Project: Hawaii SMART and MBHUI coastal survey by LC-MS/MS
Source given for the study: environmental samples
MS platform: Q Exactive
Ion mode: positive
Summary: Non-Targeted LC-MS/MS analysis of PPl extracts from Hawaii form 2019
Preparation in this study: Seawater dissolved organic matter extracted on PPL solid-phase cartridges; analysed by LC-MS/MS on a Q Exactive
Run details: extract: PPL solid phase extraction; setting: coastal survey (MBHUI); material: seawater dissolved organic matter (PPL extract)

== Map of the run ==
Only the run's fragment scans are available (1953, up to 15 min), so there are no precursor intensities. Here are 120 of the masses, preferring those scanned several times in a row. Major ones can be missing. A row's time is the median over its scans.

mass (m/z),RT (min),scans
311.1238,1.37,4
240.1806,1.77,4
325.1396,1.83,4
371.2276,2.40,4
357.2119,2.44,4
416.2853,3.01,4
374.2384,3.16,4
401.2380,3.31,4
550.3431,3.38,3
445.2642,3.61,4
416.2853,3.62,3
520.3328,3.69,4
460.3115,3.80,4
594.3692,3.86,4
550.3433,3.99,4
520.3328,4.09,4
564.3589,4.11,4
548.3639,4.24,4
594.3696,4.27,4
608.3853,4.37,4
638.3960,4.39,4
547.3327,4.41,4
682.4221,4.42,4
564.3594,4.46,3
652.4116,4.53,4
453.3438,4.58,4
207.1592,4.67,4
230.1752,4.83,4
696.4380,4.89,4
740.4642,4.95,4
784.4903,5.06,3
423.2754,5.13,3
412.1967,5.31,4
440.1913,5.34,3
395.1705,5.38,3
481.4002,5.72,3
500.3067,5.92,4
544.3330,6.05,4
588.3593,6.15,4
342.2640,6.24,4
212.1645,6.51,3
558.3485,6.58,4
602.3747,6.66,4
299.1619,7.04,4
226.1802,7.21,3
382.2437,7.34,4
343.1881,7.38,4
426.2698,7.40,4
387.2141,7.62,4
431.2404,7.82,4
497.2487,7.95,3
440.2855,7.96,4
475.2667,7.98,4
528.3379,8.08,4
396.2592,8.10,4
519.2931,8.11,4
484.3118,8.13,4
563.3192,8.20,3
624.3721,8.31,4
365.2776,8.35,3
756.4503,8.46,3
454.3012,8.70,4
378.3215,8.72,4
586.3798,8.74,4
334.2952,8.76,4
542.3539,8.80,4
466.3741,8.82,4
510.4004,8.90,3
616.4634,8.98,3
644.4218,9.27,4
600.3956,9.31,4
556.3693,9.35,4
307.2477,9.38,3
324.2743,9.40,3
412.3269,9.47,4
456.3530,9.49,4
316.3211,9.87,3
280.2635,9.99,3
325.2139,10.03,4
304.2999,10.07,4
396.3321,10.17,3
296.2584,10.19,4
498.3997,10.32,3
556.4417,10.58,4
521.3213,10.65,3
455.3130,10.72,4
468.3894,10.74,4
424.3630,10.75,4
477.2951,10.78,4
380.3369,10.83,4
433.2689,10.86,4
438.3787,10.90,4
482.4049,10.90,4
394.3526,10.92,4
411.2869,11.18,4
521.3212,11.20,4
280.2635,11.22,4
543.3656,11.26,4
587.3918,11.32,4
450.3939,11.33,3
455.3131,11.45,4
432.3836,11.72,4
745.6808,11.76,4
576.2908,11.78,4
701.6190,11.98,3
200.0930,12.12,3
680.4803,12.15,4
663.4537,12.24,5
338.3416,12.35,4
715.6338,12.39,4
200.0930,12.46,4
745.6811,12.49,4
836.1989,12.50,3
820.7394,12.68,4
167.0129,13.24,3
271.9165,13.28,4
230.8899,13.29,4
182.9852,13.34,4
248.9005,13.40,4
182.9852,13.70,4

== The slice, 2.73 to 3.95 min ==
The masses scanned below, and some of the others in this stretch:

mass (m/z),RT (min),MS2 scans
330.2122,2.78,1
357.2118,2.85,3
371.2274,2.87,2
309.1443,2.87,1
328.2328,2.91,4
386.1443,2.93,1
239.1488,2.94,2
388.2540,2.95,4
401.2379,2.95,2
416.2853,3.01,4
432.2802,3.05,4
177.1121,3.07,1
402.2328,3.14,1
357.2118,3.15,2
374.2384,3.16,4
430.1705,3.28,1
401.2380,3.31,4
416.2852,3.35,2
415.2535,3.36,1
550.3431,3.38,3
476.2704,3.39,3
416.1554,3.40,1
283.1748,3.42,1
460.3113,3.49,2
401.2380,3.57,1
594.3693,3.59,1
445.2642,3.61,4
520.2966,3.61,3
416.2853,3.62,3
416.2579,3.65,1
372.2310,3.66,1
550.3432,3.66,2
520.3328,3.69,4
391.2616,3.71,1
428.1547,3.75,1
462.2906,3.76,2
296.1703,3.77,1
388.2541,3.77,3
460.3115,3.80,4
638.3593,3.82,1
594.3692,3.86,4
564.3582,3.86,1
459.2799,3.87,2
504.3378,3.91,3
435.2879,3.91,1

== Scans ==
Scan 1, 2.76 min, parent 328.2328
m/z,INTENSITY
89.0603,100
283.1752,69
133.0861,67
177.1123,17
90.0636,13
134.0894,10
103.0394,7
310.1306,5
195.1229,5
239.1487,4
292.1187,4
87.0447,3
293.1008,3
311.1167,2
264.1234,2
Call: [M+NH4]+ of C14H30O7; best candidate, uncertain: CCOCCOCCOCCOCCOCCOCCO. Class: Organooxygen compounds.
Peak formulas, by exact mass: 283.1752 C12H27O7+ (loss of C2H7N) | 239.1487 C10H23O6+ (loss of C4H11NO) | 195.1229 C8H19O5+ (loss of C6H15NO2) | 177.1123 C8H17O4+ | 103.0394 C4H7O3+ | 89.0603 C4H9O2+
Possible structures for C14H30O7 [M+NH4]+ (probability): 0.61 CCOCCOCCOCCOCCOCCOCCO | 0.39 none of these

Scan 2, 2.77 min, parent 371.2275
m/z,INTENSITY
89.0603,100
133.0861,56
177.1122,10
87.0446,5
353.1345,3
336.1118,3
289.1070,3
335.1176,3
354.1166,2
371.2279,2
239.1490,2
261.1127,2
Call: [M+H]+ of C16H34O9; best candidate, uncertain: Octaethylene glycol, OCCOCCOCCOCCOCCOCCOCCOCCO.
Peak formulas, by exact mass: 371.2279 C16H35O9+ precursor | 177.1122 C8H17O4+ (loss of C8H18O5) | 89.0603 C4H9O2+ | 87.0446 C4H7O2+
Possible structures for C16H34O9 [M+H]+ (probability): 0.65 Octaethylene glycol, OCCOCCOCCOCCOCCOCCOCCOCCO | 0.35 none of these

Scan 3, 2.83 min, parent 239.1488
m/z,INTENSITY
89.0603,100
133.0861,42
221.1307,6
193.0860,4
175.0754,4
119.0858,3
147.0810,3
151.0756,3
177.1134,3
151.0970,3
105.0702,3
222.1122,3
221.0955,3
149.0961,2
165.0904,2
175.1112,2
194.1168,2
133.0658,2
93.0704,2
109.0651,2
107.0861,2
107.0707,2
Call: [M+H]+ of C10H22O6; best candidate, uncertain: pentaethylene glycol, OCCOCCOCCOCCOCCO. Class: Organooxygen compounds.
Peak formulas, by exact mass: 89.0603 C4H9O2+ (loss of C6H14O4)
Possible structures for C10H22O6 [M+H]+ (probability): 0.52 pentaethylene glycol, OCCOCCOCCOCCOCCO | 0.48 none of these

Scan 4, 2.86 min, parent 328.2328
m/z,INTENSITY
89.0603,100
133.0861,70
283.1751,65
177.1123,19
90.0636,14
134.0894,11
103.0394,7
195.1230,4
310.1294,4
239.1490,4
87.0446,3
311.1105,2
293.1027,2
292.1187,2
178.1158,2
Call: [M+NH4]+ of C14H30O7; best candidate, uncertain: CCOCCOCCOCCOCCOCCOCCO. Class: Organooxygen compounds.
Peak formulas, by exact mass: 283.1751 C12H27O7+ (loss of C2H7N) | 195.1230 C8H19O5+ (loss of C6H15NO2) | 177.1123 C8H17O4+ | 103.0394 C4H7O3+ | 89.0603 C4H9O2+
Possible structures for C14H30O7 [M+NH4]+ (probability): 0.61 CCOCCOCCOCCOCCOCCOCCO | 0.39 none of these

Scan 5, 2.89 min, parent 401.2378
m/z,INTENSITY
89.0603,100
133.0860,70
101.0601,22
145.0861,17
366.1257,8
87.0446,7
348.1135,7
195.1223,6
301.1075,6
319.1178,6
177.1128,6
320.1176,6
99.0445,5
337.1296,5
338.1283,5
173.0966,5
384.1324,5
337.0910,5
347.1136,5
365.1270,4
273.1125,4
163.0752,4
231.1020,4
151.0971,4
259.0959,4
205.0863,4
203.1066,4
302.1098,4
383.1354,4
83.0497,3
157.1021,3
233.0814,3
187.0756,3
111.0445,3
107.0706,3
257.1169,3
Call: Ion C17H37O10+, likely [M+H]+ of C17H36O10; structure open. Class: Glycerolipids.
Peak formulas, by exact mass: 195.1223 C8H19O5+ | 177.1128 C8H17O4+ | 173.0966 C12H13O+ | 163.0752 C10H11O2+ | 151.0971 C6H15O4+ | 145.0861 C7H13O3+ | 101.0601 C5H9O2+ | 99.0445 C5H7O2+ | 89.0603 C4H9O2+ | 87.0446 C4H7O2+

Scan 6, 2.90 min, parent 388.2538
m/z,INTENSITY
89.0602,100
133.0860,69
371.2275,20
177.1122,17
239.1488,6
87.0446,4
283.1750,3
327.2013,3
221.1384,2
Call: Octaethylene glycol, OCCOCCOCCOCCOCCOCCOCCOCCO; C16H34O9, [M+NH4]+. No standard was run. Class: Organooxygen compounds.
Peak formulas, by exact mass: 239.1488 C10H23O6+ (piece *OCCOCCOCCOCCOCCO) | 177.1122 C8H17O4+ (piece *CCOCCOCCOCCO) | 89.0602 C4H9O2+ (piece *CCOCCO)
Possible structures for C16H34O9 [M+NH4]+ (probability): 0.91 Octaethylene glycol, OCCOCCOCCOCCOCCOCCOCCOCCO | 0.09 none of these

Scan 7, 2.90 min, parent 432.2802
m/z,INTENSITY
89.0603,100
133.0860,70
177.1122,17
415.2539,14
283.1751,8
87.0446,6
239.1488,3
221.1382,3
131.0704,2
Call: Likely Nonaethylene glycol, OCCOCCOCCOCCOCCOCCOCCOCCOCCO (C18H38O10, [M+NH4]+). Class: Organooxygen compounds.
Peak formulas, by exact mass: 415.2539 C18H39O10+ (loss of NH3) | 283.1751 C12H27O7+ (piece *OCCOCCOCCOCCOCCOCCO) | 177.1122 C8H17O4+ (piece *CCOCCOCCOCCO) | 89.0603 C4H9O2+ (piece *CCOCCO) | 87.0446 C4H7O2+
Possible structures for C18H38O10 [M+NH4]+ (probability): 0.88 Nonaethylene glycol, OCCOCCOCCOCCOCCOCCOCCOCCOCCO | 0.12 none of these

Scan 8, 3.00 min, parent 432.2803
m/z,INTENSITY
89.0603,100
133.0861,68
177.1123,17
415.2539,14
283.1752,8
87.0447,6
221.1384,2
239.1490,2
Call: Likely Nonaethylene glycol, OCCOCCOCCOCCOCCOCCOCCOCCOCCO (C18H38O10, [M+NH4]+). Class: Organooxygen compounds.
Peak formulas, by exact mass: 415.2539 C18H39O10+ (loss of NH3) | 283.1752 C12H27O7+ (piece *OCCOCCOCCOCCOCCOCCO) | 177.1123 C8H17O4+ (piece *CCOCCOCCOCCO) | 89.0603 C4H9O2+ (piece *CCOCCO) | 87.0447 C4H7O2+
Possible structures for C18H38O10 [M+NH4]+ (probability): 0.88 Nonaethylene glycol, OCCOCCOCCOCCOCCOCCOCCOCCOCCO | 0.12 none of these

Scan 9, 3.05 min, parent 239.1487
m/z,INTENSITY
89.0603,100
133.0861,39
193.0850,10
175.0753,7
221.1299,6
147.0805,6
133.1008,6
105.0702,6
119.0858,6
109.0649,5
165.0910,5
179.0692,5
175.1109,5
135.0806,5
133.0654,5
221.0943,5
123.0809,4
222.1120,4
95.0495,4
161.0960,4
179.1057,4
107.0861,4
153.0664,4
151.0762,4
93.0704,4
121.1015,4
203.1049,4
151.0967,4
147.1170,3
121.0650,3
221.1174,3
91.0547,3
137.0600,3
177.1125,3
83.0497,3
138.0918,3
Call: Tentatively pentaethylene glycol, OCCOCCOCCOCCOCCO or a related isomer (C10H22O6, [M+H]+). Class: Organooxygen compounds.
Peak formulas, by exact mass: 151.0762 C9H11O2+ | 135.0806 C9H11O+ | 123.0809 C8H11O+ | 119.0858 C9H11+ | 109.0649 C7H9O+ | 107.0861 C8H11+ | 105.0702 C8H9+ | 95.0495 C6H7O+ | 89.0603 C4H9O2+ (loss of C6H14O4)
Possible structures for C10H22O6 [M+H]+ (probability): 0.43 pentaethylene glycol, OCCOCCOCCOCCOCCO | 0.57 none of these

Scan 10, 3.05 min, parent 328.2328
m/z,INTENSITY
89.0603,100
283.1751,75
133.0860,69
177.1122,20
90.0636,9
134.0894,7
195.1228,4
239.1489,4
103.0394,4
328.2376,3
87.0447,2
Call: [M+NH4]+ of C14H30O7; best candidate, uncertain: CCOCCOCCOCCOCCOCCOCCO. Class: Organooxygen compounds.
Peak formulas, by exact mass: 328.2376 C14H34NO7+ precursor | 283.1751 C12H27O7+ (loss of C2H7N) | 239.1489 C10H23O6+ (loss of C4H11NO) | 195.1228 C8H19O5+ (loss of C6H15NO2) | 177.1122 C8H17O4+ | 89.0603 C4H9O2+
Possible structures for C14H30O7 [M+NH4]+ (probability): 0.63 CCOCCOCCOCCOCCOCCOCCO | 0.37 none of these

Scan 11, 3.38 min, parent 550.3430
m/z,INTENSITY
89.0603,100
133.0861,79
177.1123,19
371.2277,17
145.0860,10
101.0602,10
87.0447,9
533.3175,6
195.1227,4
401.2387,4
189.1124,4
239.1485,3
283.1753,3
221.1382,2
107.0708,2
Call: Tentatively OCCOCCOCCOCC(COCCOCCO)(COCCOCCO)COCCOCCO or a related isomer (C23H48O13, [M+NH4]+).
Peak formulas, by exact mass: 533.3175 C23H49O13+ (loss of NH3) | 371.2277 C16H35O9+ (loss of C7H17NO4) | 177.1123 C8H17O4+ | 145.0860 C7H13O3+ | 101.0602 C5H9O2+ | 89.0603 C4H9O2+ | 87.0447 C4H7O2+

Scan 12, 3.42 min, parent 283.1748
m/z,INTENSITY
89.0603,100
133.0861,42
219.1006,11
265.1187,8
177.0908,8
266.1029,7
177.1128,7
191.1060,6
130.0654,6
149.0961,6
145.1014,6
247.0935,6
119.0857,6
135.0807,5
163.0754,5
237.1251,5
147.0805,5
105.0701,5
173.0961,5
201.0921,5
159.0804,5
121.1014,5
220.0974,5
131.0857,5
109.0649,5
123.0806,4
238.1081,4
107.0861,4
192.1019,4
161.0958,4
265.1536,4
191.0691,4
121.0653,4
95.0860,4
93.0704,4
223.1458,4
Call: [M+H]+ of C12H26O7; best candidate, uncertain: Hexaethylene glycol, OCCOCCOCCOCCOCCOCCO.
Peak formulas, by exact mass: 177.1128 C8H17O4+ (loss of C4H10O3) | 149.0961 C10H13O+ | 147.0805 C10H11O+ | 145.1014 C11H13+ | 135.0807 C9H11O+ | 131.0857 C10H11+ | 123.0806 C8H11O+ | 121.1014 C9H13+ | 119.0857 C9H11+ | 109.0649 C7H9O+ | 107.0861 C8H11+ | 105.0701 C8H9+ | 89.0603 C4H9O2+ (loss of C8H18O5)
Possible structures for C12H26O7 [M+H]+ (probability): 0.61 Hexaethylene glycol, OCCOCCOCCOCCOCCOCCO | 0.39 none of these

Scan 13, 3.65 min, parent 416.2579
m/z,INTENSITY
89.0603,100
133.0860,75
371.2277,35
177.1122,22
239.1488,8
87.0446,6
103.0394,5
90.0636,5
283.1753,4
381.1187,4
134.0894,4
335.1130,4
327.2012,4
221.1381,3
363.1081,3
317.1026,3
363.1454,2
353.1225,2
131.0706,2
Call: By mass alone: 103.0394 C4H7O3+, 89.0603 C4H9O2+, 87.0446 C4H7O2+. Possible markers: 89.0603 (polyethylene glycol unit). No formula scored well. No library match.

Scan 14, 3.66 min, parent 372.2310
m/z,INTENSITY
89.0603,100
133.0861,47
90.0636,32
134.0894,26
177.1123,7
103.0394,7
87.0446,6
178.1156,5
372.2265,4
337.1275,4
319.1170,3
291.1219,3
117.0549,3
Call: [M+H]+ of C16H34O9; best candidate, uncertain: Octaethylene glycol, OCCOCCOCCOCCOCCOCCOCCOCCO. The selected precursor is its M+1 isotope peak.

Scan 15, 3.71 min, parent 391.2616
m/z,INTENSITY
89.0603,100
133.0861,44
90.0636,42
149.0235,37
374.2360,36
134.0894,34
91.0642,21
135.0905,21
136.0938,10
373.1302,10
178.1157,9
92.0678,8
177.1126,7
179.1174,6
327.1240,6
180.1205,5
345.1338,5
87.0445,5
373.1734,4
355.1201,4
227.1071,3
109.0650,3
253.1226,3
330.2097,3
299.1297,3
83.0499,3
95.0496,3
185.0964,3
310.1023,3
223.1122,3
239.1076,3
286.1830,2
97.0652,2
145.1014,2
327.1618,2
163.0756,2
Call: Mass differences fit NH3 to 374.2360. By mass alone: 89.0603 C4H9O2+. Possible markers: 89.0603 (polyethylene glycol unit). No formula scored well. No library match.

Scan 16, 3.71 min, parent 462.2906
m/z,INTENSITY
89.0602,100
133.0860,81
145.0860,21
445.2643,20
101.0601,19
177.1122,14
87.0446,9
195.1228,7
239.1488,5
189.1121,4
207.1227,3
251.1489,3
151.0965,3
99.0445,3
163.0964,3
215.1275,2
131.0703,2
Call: Ion C19H44NO11+, likely [M+NH4]+ of C19H40O11; structure open.
Peak formulas, by exact mass: 445.2643 C19H41O11+ (loss of NH3) | 239.1488 C10H23O6+ | 195.1228 C8H19O5+ | 189.1121 C9H17O4+ | 177.1122 C8H17O4+ | 145.0860 C7H13O3+ | 101.0601 C5H9O2+ | 89.0602 C4H9O2+ | 87.0446 C4H7O2+
Possible structures for C19H40O11 [M+NH4]+ (probability): 0.08 OCCOCCOCCOCCOCCOCCOCCOCCOCC(O)CO (in silico) | 0.03 OCCOCCOCCOCCOCCOCCOCCOCCOCCOCO | 0.89 none of these

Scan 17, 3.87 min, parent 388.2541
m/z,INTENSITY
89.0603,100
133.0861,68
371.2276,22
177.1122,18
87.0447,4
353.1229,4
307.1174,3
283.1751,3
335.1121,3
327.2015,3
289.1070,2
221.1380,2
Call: Likely Octaethylene glycol, OCCOCCOCCOCCOCCOCCOCCOCCO (C16H34O9, [M+NH4]+). Class: Organooxygen compounds.
Peak formulas, by exact mass: 371.2276 C16H35O9+ (loss of NH3) | 177.1122 C8H17O4+ (piece *CCOCCOCCOCCO) | 89.0603 C4H9O2+ (piece *CCOCCO) | 87.0447 C4H7O2+
Possible structures for C16H34O9 [M+NH4]+ (probability): 0.90 Octaethylene glycol, OCCOCCOCCOCCOCCOCCOCCOCCO | 0.10 none of these

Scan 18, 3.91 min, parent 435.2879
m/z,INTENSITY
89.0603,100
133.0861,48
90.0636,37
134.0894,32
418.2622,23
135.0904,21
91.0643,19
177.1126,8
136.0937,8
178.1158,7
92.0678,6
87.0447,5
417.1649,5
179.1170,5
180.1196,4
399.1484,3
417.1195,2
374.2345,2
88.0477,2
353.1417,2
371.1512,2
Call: Mass differences fit NH3 to 418.2622. By mass alone: 89.0603 C4H9O2+, 87.0447 C4H7O2+. Possible markers: 89.0603 (polyethylene glycol unit). No formula scored well. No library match.

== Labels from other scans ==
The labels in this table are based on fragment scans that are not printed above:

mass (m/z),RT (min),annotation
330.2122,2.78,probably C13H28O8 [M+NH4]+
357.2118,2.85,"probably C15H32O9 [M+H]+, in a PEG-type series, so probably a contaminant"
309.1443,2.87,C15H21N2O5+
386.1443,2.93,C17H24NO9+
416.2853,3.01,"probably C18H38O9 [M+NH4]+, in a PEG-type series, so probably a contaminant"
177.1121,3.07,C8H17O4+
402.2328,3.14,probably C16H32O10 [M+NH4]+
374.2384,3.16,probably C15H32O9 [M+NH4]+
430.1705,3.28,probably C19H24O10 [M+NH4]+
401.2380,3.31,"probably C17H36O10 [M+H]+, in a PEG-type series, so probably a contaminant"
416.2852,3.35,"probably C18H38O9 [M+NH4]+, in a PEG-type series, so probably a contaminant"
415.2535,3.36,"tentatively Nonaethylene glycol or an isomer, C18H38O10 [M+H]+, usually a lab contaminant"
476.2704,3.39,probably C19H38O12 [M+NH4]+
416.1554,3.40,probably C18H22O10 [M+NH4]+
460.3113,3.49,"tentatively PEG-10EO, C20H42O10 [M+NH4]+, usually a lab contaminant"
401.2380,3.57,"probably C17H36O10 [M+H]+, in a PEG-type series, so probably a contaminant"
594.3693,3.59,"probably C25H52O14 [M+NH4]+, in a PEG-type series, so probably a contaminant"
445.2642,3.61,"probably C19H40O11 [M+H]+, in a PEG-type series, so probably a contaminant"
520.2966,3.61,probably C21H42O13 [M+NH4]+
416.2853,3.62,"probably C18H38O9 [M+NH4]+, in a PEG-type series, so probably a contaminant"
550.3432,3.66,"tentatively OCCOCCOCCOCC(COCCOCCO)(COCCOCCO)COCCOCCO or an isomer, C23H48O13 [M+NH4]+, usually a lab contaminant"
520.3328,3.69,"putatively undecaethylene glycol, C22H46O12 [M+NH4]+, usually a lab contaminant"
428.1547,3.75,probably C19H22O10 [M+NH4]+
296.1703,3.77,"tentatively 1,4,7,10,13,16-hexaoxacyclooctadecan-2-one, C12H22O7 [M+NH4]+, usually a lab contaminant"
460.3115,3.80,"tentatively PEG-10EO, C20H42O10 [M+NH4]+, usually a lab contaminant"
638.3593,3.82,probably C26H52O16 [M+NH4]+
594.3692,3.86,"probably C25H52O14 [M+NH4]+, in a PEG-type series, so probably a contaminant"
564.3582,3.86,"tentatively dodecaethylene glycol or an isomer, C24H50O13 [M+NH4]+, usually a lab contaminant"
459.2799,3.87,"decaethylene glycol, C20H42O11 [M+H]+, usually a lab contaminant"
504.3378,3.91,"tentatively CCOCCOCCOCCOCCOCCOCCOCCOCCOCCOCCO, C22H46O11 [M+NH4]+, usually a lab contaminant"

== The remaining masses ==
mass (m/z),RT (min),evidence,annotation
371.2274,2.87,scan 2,"tentatively Octaethylene glycol, C16H34O9 [M+H]+, usually a lab contaminant"
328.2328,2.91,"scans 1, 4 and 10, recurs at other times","tentatively CCOCCOCCOCCOCCOCCOCCO, C14H30O7 [M+NH4]+, usually a lab contaminant (perhaps background, or a peak's tail)"
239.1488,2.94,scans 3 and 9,"tentatively pentaethylene glycol, C10H22O6 [M+H]+, usually a lab contaminant"
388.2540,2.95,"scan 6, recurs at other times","Octaethylene glycol, C16H34O9 [M+NH4]+, usually a lab contaminant (perhaps background, or a peak's tail)"
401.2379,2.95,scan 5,"probably C17H36O10 [M+H]+, in a PEG-type series, so probably a contaminant"
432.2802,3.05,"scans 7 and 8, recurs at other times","likely Nonaethylene glycol, C18H38O10 [M+NH4]+, usually a lab contaminant (perhaps background, or a peak's tail)"
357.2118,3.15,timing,probably [M+H]+ of the molecule that gives 374.2384 (C15H32O9)
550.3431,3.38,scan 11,"tentatively OCCOCCOCCOCC(COCCOCCO)(COCCOCCO)COCCOCCO or an isomer, C23H48O13 [M+NH4]+, usually a lab contaminant"
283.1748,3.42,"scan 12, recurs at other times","tentatively Hexaethylene glycol, C12H26O7 [M+H]+, usually a lab contaminant (perhaps background, or a peak's tail)"
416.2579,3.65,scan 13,unassigned
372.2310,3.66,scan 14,perhaps an isotope peak of C16H35O9+
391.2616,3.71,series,"probably a PEG-type polymer or detergent, one of a series with steps of C2H4O"
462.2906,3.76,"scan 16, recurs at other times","probably C19H40O11 [M+NH4]+ (perhaps background, or a peak's tail)"
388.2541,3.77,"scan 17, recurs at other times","likely Octaethylene glycol, C16H34O9 [M+NH4]+, usually a lab contaminant (perhaps background, or a peak's tail)"
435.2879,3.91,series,"probably a PEG-type polymer or detergent, one of a series with steps of C2H4O"

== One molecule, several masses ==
- At 3.16 min, 2 masses probably come from one molecule, C15H32O9: 374.2384 [M+NH4]+ and 357.2118 [M+H]+.